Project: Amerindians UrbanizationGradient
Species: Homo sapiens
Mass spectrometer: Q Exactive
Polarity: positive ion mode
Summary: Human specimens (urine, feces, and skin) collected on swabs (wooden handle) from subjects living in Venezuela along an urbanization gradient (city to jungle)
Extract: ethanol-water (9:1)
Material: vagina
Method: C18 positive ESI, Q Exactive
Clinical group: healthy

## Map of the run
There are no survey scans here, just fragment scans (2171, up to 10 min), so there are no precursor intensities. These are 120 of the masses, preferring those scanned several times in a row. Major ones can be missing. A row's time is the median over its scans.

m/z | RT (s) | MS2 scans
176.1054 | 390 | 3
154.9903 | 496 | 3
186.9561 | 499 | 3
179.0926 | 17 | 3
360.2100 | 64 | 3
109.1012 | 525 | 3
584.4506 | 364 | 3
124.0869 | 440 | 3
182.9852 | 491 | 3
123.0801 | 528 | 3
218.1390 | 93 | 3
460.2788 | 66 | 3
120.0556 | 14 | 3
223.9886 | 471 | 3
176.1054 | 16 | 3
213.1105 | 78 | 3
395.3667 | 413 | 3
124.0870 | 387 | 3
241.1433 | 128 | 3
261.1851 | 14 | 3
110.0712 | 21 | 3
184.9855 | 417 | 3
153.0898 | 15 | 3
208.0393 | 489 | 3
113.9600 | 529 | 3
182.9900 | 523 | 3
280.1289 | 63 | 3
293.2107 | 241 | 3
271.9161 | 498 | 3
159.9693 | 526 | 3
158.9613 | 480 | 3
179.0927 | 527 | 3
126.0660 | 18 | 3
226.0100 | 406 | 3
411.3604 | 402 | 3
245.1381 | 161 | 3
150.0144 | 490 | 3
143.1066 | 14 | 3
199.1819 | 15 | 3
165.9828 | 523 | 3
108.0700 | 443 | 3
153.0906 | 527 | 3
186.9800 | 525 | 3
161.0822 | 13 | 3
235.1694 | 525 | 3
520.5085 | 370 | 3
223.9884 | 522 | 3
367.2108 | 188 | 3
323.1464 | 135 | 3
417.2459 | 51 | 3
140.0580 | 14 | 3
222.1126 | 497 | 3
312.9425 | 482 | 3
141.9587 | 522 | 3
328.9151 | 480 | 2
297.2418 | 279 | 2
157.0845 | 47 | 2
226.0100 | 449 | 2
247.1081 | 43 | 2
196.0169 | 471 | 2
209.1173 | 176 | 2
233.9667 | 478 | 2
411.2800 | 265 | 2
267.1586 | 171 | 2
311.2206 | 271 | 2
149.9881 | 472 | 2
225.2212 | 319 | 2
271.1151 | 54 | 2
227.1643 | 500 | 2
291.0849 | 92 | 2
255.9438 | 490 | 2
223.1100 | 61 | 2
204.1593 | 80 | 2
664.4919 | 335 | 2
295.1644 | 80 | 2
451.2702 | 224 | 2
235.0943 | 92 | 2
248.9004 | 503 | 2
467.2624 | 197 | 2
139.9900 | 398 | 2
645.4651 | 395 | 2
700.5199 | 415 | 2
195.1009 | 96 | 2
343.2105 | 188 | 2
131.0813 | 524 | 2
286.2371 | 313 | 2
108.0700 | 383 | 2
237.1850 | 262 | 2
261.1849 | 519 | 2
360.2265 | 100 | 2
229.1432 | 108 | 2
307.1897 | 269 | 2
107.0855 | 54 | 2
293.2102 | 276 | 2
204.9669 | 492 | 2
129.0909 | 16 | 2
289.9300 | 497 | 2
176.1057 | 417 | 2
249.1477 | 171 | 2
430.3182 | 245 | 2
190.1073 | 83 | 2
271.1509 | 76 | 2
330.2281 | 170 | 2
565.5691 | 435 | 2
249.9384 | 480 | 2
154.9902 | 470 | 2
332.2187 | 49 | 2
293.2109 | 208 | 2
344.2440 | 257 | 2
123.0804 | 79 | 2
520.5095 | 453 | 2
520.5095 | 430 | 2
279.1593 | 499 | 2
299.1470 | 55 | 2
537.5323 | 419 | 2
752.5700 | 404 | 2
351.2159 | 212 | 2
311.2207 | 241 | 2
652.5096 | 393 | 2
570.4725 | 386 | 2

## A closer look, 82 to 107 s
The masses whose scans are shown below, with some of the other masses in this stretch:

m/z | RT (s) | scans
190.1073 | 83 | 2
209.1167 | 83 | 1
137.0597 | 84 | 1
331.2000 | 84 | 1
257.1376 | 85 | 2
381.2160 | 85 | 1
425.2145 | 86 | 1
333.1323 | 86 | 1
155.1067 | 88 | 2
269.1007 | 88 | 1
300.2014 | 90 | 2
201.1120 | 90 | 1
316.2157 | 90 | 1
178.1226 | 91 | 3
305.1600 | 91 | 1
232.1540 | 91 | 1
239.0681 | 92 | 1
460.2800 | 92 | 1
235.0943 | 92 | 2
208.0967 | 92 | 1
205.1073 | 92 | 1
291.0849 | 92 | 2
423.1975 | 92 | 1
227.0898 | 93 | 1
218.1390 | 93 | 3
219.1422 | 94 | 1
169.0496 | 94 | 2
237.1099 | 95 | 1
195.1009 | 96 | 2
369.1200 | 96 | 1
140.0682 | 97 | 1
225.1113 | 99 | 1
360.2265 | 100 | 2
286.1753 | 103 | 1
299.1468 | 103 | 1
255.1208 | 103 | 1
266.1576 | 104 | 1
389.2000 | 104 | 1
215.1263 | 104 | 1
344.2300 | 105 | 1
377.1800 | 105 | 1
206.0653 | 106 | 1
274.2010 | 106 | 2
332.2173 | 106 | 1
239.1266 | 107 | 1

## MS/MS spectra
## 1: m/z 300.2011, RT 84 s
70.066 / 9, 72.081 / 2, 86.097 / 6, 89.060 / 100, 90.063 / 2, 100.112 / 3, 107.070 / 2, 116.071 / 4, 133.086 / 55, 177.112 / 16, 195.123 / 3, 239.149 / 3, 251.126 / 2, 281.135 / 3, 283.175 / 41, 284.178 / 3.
Best structure, with high confidence: Hexaethylene glycol, OCCOCCOCCOCCOCCOCCO (C12H26O7, [M+NH4]+). Class: Organooxygen compounds.
Annotated peaks:
- m/z 89.060 C4H9O2+
- m/z 283.175 C12H27O7+ (loss of NH3)
Possible structures for C12H26O7 [M+NH4]+ (probability):
- Hexaethylene glycol, OCCOCCOCCOCCOCCOCCO, p=93%
- other, p=7%

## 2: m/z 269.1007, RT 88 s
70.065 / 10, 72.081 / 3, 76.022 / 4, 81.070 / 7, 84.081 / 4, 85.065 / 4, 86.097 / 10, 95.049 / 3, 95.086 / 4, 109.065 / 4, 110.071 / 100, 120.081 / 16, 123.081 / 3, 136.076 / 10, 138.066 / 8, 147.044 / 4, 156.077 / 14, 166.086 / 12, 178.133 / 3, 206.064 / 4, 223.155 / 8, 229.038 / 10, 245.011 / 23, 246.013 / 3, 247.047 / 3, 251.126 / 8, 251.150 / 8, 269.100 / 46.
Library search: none. Formula: undetermined. Low-mass fragments fit 138.066 C6H8N3O+, 120.081 C8H10N+, 86.097 C5H12N+, 81.070 C6H9+, 70.065 C4H8N+. Possible markers: 120.081 (phenylalanine immonium).

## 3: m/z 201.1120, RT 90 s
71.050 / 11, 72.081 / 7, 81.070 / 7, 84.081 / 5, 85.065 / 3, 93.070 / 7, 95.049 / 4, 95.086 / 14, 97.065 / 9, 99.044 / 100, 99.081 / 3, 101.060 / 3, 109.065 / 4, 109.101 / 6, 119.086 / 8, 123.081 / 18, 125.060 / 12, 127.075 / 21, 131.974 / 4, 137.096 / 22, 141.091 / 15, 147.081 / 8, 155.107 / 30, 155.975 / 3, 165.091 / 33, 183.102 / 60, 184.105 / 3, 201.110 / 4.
The ion is C10H17O4+.
Annotated peaks:
- m/z 71.050 C4H7O+ (loss of C6H10O3)
- m/z 81.070 C6H9+ (loss of C4H8O4)
- m/z 93.070 C7H9+ (loss of C3H8O4)
- m/z 95.049 C6H7O+ (loss of C4H10O3)
- m/z 95.086 C7H11+ (loss of C3H6O4)
- m/z 97.065 C6H9O+ (loss of C4H8O3)
- m/z 99.044 C5H7O2+ (loss of C5H10O2)
- m/z 109.101 C8H13+ (loss of C2H4O4)
- m/z 119.086 C9H11+
- m/z 125.060 C7H9O2+ (loss of C3H8O2)
- m/z 127.075 C7H11O2+ (loss of C3H6O2)
- m/z 137.096 C9H13O+ (loss of CH2O2 + H2O)
- m/z 141.091 C8H13O2+ (loss of C2H4O2)
- m/z 147.081 C10H11O+ (loss of 3 H2O)
- m/z 155.107 C9H15O2+ (loss of CH2O2)
- m/z 165.091 C10H13O2+ (loss of 2 H2O)
- m/z 183.102 C10H15O3+ (loss of H2O)
- m/z 201.110 C10H17O4+ (precursor)

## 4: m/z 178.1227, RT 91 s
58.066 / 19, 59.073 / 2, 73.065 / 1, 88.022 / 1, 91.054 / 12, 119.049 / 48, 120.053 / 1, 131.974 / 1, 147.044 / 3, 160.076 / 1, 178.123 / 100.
The ion is C11H16NO+. Class: Benzene and substituted derivatives.
Annotated peaks:
- m/z 58.066 C3H8N+ (loss of C8H8O)
- m/z 91.054 C7H7+ (loss of C4H9NO)
- m/z 119.049 C8H7O+ (loss of C3H9N)
- m/z 178.123 C11H16NO+ (precursor)
Possible structures for C11H16NO [M]+ (probability):
- (3-formylphenyl)methyl-trimethylazanium, C[N+](C)(C)Cc1cccc(C=O)c1, p=30%
- (2-formylphenyl)methyl-trimethylazanium, C[N+](C)(C)Cc1ccccc1C=O, p=27%
- trimethyl(phenacyl)azanium, C[N+](C)(C)CC(=O)c1ccccc1, p=16%
- (4-formylphenyl)methyl-trimethylazanium, C[N+](C)(C)Cc1ccc(C=O)cc1, p=4%
- other, p=23%

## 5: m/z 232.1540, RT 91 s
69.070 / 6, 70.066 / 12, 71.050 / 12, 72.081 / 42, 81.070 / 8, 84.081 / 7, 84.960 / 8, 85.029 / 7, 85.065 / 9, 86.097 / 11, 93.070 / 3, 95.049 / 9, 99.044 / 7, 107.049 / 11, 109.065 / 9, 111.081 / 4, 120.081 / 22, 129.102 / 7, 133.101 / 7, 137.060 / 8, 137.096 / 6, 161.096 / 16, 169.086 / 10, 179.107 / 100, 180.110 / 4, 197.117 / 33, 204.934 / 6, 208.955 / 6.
The ion is C11H22NO4+.
Annotated peaks:
- m/z 69.070 C5H9+ (loss of C6H13NO4)
- m/z 71.050 C4H7O+ (loss of C7H15NO3)
- m/z 81.070 C6H9+ (loss of C5H13NO4)
- m/z 85.029 C4H5O2+ (loss of C7H17NO2)
- m/z 85.065 C5H9O+ (loss of C6H13NO3)
- m/z 95.049 C6H7O+
- m/z 99.044 C5H7O2+ (loss of C6H15NO2)
- m/z 107.049 C7H7O+
- m/z 109.065 C7H9O+
- m/z 137.060 C8H9O2+
- m/z 137.096 C9H13O+
- m/z 161.096 C11H13O+
- m/z 169.086 C9H13O3+
- m/z 179.107 C11H15O2+ (loss of 2 H2O + NH3)
- m/z 197.117 C11H17O3+ (loss of H2O + NH3)

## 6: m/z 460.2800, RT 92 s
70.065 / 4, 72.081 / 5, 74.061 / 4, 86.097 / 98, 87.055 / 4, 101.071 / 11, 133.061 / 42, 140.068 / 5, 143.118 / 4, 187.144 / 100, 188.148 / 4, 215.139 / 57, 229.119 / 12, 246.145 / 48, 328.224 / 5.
C20H38N5O7+; most likely C20H37N5O7 as [M+H]+. No structure assigned.
Annotated peaks:
- m/z 70.065 C4H8N+
- m/z 72.081 C4H10N+
- m/z 74.061 C3H8NO+
- m/z 86.097 C5H12N+
- m/z 101.071 C4H9N2O+
- m/z 133.061 C4H9N2O3+
- m/z 143.118 C7H15N2O+
- m/z 187.144 C9H19N2O2+
- m/z 215.139 C10H19N2O3+
- m/z 229.119 C10H17N2O4+
- m/z 246.145 C10H20N3O4+
- m/z 328.224 C16H30N3O4+ (loss of C4H8N2O3)

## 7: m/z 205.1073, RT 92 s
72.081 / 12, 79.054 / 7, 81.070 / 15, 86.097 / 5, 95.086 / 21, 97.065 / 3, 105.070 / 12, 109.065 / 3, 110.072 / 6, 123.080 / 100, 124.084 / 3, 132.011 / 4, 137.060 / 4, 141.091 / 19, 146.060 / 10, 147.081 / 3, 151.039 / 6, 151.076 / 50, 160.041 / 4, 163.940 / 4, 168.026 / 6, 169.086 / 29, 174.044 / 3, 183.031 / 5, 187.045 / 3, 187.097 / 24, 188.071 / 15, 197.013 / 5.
C9H17O5+; most likely C9H16O5 as [M+H]+. No structure assigned.
Annotated peaks:
- m/z 79.054 C6H7+
- m/z 81.070 C6H9+ (loss of C3H8O5)
- m/z 95.086 C7H11+ (loss of C2H6O5)
- m/z 105.070 C8H9+
- m/z 141.091 C8H13O2+ (loss of CH2O2 + H2O)
- m/z 151.076 C9H11O2+ (loss of 3 H2O)
- m/z 169.086 C9H13O3+ (loss of 2 H2O)
- m/z 187.097 C9H15O4+ (loss of H2O)
Possible structures for C9H16O5 [M+H]+ (probability):
- 4-hydroxynonanedioic acid, O=C(O)CCCCC(O)CCC(=O)O, p=15%
- 3-hydroxynonanedioic acid, O=C(O)CCCCCC(O)CC(=O)O (in silico), p=8%
- 2-hydroxynonanedioic acid, O=C(O)CCCCCCC(O)C(=O)O, p=7%
- other, p=70%

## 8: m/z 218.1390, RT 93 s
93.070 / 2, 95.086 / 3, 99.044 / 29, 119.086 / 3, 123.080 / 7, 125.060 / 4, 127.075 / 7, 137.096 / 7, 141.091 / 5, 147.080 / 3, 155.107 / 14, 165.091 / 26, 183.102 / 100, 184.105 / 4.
C10H20NO4+; most likely C10H16O4 as [M+NH4]+. No structure assigned.
Annotated peaks:
- m/z 99.044 C5H7O2+ (loss of C5H13NO2)
- m/z 127.075 C7H11O2+ (loss of C3H9NO2)
- m/z 137.096 C9H13O+
- m/z 141.091 C8H13O2+ (loss of C2H7NO2)
- m/z 155.107 C9H15O2+ (loss of CH5NO2)
- m/z 165.091 C10H13O2+ (loss of 2 H2O + NH3)
- m/z 183.102 C10H15O3+ (loss of H2O + NH3)
Possible structures for C10H16O4 [M+NH4]+ (probability):
- 6,9-dioxo-decanoic acid, CC(=O)CCC(=O)CCCCC(=O)O, p=18%
- other, p=82%

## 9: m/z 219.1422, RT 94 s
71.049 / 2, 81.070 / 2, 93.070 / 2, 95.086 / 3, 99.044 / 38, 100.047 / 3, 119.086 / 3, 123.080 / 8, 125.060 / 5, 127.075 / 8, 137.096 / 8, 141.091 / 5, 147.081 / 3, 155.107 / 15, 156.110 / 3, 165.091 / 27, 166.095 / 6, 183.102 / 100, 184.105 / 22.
C10H20NO4+; most likely C10H16O4 as [M+NH4]+. No structure assigned. The selected precursor is its M+1 isotope peak.

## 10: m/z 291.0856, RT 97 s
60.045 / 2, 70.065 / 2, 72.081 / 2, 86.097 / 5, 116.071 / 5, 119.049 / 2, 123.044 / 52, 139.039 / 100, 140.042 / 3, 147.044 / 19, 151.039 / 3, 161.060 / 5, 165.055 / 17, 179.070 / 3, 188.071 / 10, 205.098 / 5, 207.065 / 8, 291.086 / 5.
[M+H]+, C15H14O6, Oc1cc(C2Oc3cc(O)cc(O)c3CC2O)ccc1O, epicatechin [level 2] The isomer 3`,4,4`,5,7-Pentahydroxyflavan (Oc1cc(O)c2c(c1)OC(c1ccc(O)c(O)c1)CC2O) fits about as well.
Annotated peaks:
- m/z 119.049 C8H7O+ (loss of C7H8O5)
- m/z 123.044 C7H7O2+ (loss of C8H8O4)
- m/z 139.039 C7H7O3+ (loss of C8H8O3)
- m/z 147.044 C9H7O2+ (loss of C6H8O4)
- m/z 151.039 C8H7O3+ (loss of C7H8O3)
- m/z 161.060 C10H9O2+ (loss of C5H6O4)
- m/z 165.055 C9H9O3+ (loss of C6H6O3)
- m/z 179.070 C10H11O3+ (loss of C5H4O3)
- m/z 207.065 C11H11O4+ (loss of C4H4O2)
- m/z 291.086 C15H15O6+ (precursor)

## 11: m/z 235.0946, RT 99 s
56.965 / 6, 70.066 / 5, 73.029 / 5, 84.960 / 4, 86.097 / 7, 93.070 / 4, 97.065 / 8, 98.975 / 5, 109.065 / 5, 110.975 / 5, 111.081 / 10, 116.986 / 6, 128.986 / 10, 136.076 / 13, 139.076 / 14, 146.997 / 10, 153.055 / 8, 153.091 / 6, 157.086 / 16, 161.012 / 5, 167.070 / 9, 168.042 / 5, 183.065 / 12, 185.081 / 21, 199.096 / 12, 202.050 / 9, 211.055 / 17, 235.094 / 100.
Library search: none. Formula: undetermined. Low-mass fragments fit 157.086 C8H13O3+, 93.070 C7H9+, 86.097 C5H12N+, 73.029 C3H5O2+, 70.066 C4H8N+. Possible markers: 86.097 (leucine or isoleucine immonium), 70.066 (proline immonium).

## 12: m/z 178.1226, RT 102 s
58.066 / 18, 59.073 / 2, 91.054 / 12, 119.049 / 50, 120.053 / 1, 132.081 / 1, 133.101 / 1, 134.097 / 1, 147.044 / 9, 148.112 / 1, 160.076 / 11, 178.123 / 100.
The ion is C11H16NO+.
Annotated peaks:
- m/z 58.066 C3H8N+ (loss of C8H8O)
- m/z 91.054 C7H7+ (loss of C4H9NO)
- m/z 119.049 C8H7O+ (loss of C3H9N)
- m/z 178.123 C11H16NO+ (precursor)
Possible structures for C11H16NO [M]+ (probability):
- (2-formylphenyl)methyl-trimethylazanium, C[N+](C)(C)Cc1ccccc1C=O, p=16%
- trimethyl(phenacyl)azanium, C[N+](C)(C)CC(=O)c1ccccc1, p=9%
- (3-formylphenyl)methyl-trimethylazanium, C[N+](C)(C)Cc1cccc(C=O)c1, p=6%
- other, p=69%

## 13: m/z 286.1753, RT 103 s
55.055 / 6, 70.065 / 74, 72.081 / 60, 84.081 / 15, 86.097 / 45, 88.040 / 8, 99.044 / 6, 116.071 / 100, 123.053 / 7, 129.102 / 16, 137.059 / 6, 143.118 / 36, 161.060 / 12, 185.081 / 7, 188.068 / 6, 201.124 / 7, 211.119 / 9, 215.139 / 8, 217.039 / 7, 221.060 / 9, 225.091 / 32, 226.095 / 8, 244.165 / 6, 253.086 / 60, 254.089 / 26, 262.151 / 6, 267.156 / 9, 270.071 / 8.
Ion formula probably C13H24N3O4+. This scan alone may not settle the call.
Annotated peaks:
- m/z 55.055 C4H7+
- m/z 70.065 C4H8N+
- m/z 72.081 C4H10N+
- m/z 84.081 C5H10N+
- m/z 86.097 C5H12N+
- m/z 88.040 C3H6NO2+ (loss of C10H18N2O2)
- m/z 99.044 C5H7O2+ (loss of C8H17N3O2)
- m/z 116.071 C5H10NO2+ (loss of C8H14N2O2)
- m/z 129.102 C6H13N2O+ (loss of C7H11NO3)
- m/z 137.059 C8H9O2+ (loss of C5H15N3O2)
- m/z 143.118 C7H15N2O+ (loss of C6H9NO3)
- m/z 161.060 C10H9O2+
- m/z 185.081 C9H13O4+ (loss of C4H11N3)
- m/z 201.124 C9H17N2O3+ (loss of C4H7NO)
- m/z 215.139 C10H19N2O3+ (loss of C3H5NO)
- m/z 244.165 C11H22N3O3+ (loss of C2H2O)
Possible structures for C13H23N3O4 [M+H]+ (probability):
- Gly-Ile-Pro, CCC(C)C(NC(=O)CN)C(=O)N1CCCC1C(=O)O, p=21%
- other, p=79%

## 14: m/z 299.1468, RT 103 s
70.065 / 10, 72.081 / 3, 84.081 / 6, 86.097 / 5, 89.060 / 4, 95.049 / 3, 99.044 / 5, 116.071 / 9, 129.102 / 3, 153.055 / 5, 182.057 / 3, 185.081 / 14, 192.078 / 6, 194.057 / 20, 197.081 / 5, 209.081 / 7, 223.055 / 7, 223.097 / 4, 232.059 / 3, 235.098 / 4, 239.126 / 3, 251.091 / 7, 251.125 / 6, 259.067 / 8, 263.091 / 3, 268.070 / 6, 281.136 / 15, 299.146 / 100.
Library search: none. Formula: undetermined. Losses from the precursor: H2O to 281.136, C2H4O2 to 239.126. Low-mass fragments fit 116.071 C5H10NO2+, 89.060 C4H9O2+, 86.097 C5H12N+, 84.081 C5H10N+, 72.081 C4H10N+, 70.065 C4H8N+. Possible markers: 89.060 (polyethylene glycol unit), 86.097 (leucine or isoleucine immonium), 84.081 (lysine or pipecolate immonium).

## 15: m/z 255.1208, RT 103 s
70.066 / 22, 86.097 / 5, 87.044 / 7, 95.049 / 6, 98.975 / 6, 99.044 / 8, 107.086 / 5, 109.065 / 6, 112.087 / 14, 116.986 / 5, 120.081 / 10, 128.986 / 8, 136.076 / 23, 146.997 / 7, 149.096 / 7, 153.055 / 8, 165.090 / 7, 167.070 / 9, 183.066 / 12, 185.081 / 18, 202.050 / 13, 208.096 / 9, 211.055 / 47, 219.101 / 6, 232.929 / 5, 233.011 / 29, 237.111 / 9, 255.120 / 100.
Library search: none. Formula: undetermined. Losses from the precursor: H2O to 237.111. Low-mass fragments fit 120.081 C8H10N+, 107.086 C8H11+, 87.044 C4H7O2+, 86.097 C5H12N+, 70.066 C4H8N+. Possible markers: 120.081 (phenylalanine immonium), 70.066 (proline immonium).

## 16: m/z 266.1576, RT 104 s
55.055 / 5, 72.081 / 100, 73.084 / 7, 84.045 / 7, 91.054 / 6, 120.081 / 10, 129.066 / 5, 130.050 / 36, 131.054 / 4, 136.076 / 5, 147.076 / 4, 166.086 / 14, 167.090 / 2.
Tentatively Valylphenylalanine, CC(C)C(N)C(=O)NC(Cc1ccccc1)C(=O)O or a related isomer (C14H20N2O3, [M+H]+). Class: Carboxylic acids and derivatives. The selected precursor is its M+1 isotope peak.

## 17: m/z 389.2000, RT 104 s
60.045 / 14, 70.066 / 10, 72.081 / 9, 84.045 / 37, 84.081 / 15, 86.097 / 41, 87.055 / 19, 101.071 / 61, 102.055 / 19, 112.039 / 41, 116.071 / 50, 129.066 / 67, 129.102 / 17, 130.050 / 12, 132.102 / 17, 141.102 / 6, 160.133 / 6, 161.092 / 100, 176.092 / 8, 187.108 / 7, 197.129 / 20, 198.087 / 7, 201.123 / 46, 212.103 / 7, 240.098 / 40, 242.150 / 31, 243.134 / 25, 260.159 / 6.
Ion formula probably C16H29N4O7+. This scan alone may not settle the call.
Annotated peaks:
- m/z 60.045 C2H6NO+
- m/z 70.066 C4H8N+
- m/z 72.081 C4H10N+
- m/z 84.045 C4H6NO+
- m/z 84.081 C5H10N+
- m/z 86.097 C5H12N+
- m/z 87.055 C3H7N2O+
- m/z 101.071 C4H9N2O+
- m/z 102.055 C4H8NO2+
- m/z 112.039 C5H6NO2+
- m/z 116.071 C5H10NO2+
- m/z 129.066 C5H9N2O2+
- m/z 129.102 C6H13N2O+
- m/z 130.050 C5H8NO3+
- m/z 132.102 C6H14NO2+
- m/z 141.102 C7H13N2O+
- m/z 160.133 C8H18NO2+
- m/z 161.092 C6H13N2O3+
- m/z 176.092 C7H14NO4+
- m/z 187.108 C8H15N2O3+
- m/z 197.129 C10H17N2O2+ (loss of C6H12N2O5)
- m/z 198.087 C8H12N3O3+ (loss of C8H17NO4)
- m/z 201.123 C9H17N2O3+ (loss of C7H12N2O4)
- m/z 212.103 C9H14N3O3+ (loss of C7H15NO4)
- m/z 240.098 C10H14N3O4+ (loss of C6H15NO3)
- m/z 242.150 C11H20N3O3+ (loss of C5H9NO4)
- m/z 243.134 C11H19N2O4+ (loss of C5H10N2O3)
- m/z 260.159 C11H22N3O4+ (loss of C5H7NO3)

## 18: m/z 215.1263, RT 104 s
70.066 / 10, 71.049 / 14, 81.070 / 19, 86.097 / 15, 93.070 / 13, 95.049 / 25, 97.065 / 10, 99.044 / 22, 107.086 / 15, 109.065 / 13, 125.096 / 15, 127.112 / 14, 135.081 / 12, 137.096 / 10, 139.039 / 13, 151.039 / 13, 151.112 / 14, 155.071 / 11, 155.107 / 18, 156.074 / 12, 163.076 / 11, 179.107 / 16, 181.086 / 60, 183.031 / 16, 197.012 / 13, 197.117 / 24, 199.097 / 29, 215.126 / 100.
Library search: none. Formula: undetermined. Low-mass fragments fit 155.071 C8H11O3+, 107.086 C8H11+, 93.070 C7H9+, 86.097 C5H12N+, 81.070 C6H9+, 71.049 C4H7O+, 70.066 C4H8N+. Possible markers: 86.097 (leucine or isoleucine immonium), 70.066 (proline immonium).

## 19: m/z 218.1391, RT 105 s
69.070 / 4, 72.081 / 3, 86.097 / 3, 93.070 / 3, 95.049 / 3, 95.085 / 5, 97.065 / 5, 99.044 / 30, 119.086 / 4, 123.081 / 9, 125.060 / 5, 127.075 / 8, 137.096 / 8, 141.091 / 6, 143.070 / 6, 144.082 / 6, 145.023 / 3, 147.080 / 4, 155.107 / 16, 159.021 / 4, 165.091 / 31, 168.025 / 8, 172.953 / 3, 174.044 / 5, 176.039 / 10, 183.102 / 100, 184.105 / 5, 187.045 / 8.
C10H20NO4+; most likely C10H16O4 as [M+NH4]+. No structure assigned.
Annotated peaks:
- m/z 95.085 C7H11+ (loss of C3H9NO4)
- m/z 97.065 C6H9O+ (loss of C4H11NO3)
- m/z 99.044 C5H7O2+ (loss of C5H13NO2)
- m/z 125.060 C7H9O2+
- m/z 127.075 C7H11O2+ (loss of C3H9NO2)
- m/z 137.096 C9H13O+
- m/z 141.091 C8H13O2+ (loss of C2H7NO2)
- m/z 143.070 C7H11O3+ (loss of C3H9NO)
- m/z 147.080 C10H11O+
- m/z 155.107 C9H15O2+ (loss of CH5NO2)
- m/z 165.091 C10H13O2+ (loss of 2 H2O + NH3)
- m/z 183.102 C10H15O3+ (loss of H2O + NH3)
Possible structures for C10H16O4 [M+NH4]+ (probability):
- 6,9-dioxo-decanoic acid, CC(=O)CCC(=O)CCCCC(=O)O, p=17%
- other, p=83%

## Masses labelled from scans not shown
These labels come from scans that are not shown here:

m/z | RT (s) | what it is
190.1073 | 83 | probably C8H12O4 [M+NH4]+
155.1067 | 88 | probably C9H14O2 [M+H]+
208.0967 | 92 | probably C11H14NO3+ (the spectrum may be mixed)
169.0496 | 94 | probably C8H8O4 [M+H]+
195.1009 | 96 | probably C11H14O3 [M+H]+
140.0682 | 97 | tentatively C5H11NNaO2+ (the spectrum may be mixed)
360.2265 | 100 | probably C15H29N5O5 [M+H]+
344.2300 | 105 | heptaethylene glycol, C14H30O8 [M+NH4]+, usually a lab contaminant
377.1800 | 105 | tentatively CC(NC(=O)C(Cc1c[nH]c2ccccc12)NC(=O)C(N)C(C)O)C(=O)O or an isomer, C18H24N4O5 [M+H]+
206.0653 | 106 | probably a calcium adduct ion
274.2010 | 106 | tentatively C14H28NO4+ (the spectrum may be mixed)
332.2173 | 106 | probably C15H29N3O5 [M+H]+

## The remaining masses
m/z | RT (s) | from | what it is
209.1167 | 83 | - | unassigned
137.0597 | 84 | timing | probably [M+H-2H2O]+ of the molecule that gives 190.1073 (C8H12O4)
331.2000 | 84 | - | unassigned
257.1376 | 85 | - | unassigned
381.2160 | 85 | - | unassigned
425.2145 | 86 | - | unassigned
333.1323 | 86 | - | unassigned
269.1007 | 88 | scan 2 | unassigned
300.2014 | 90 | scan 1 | Hexaethylene glycol, C12H26O7 [M+NH4]+, usually a lab contaminant
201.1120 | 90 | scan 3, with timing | probably [M+H]+ of the molecule that gives 218.1390 (C10H16O4)
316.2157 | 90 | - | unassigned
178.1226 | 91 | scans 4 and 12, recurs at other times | C11H16NO+ (perhaps background, or a peak's tail)
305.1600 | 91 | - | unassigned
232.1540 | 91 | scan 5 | C11H22NO4+
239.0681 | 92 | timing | probably [M+K]+ of the molecule that gives 218.1390 (C10H16O4)
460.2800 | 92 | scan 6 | probably C20H37N5O7 [M+H]+
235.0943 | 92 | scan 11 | unassigned
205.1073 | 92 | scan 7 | probably C9H16O5 [M+H]+
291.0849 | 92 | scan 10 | putatively epicatechin or an isomer, C15H14O6 [M+H]+
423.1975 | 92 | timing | probably [2M+Na]+ of the molecule that gives 218.1390 (C10H16O4)
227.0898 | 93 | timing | probably [M+Na]+ of the molecule that gives 205.1073 (C9H16O5)
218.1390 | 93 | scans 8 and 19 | probably C10H16O4 [M+NH4]+
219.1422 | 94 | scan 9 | perhaps an isotope peak of C10H20NO4+
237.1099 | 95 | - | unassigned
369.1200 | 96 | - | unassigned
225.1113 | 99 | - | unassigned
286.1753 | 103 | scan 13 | tentatively C13H24N3O4+
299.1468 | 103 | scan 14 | unassigned
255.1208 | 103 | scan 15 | unassigned
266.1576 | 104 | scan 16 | perhaps an isotope peak of C14H21N2O3+
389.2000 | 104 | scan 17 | tentatively C16H29N4O7+
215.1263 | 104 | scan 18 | unassigned
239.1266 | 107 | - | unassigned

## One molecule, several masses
- At 83 s, 2 masses probably come from one molecule, C8H12O4: 190.1073 [M+NH4]+ and 137.0597 [M+H-2H2O]+.
- At 92 s, 2 masses probably come from one molecule, C9H16O5: 205.1073 [M+H]+ and 227.0898 [M+Na]+.
- At 93 s, 4 masses probably come from one molecule, C10H16O4: 218.1390 [M+NH4]+, 201.1120 [M+H]+, 239.0681 [M+K]+ and 423.1975 [2M+Na]+.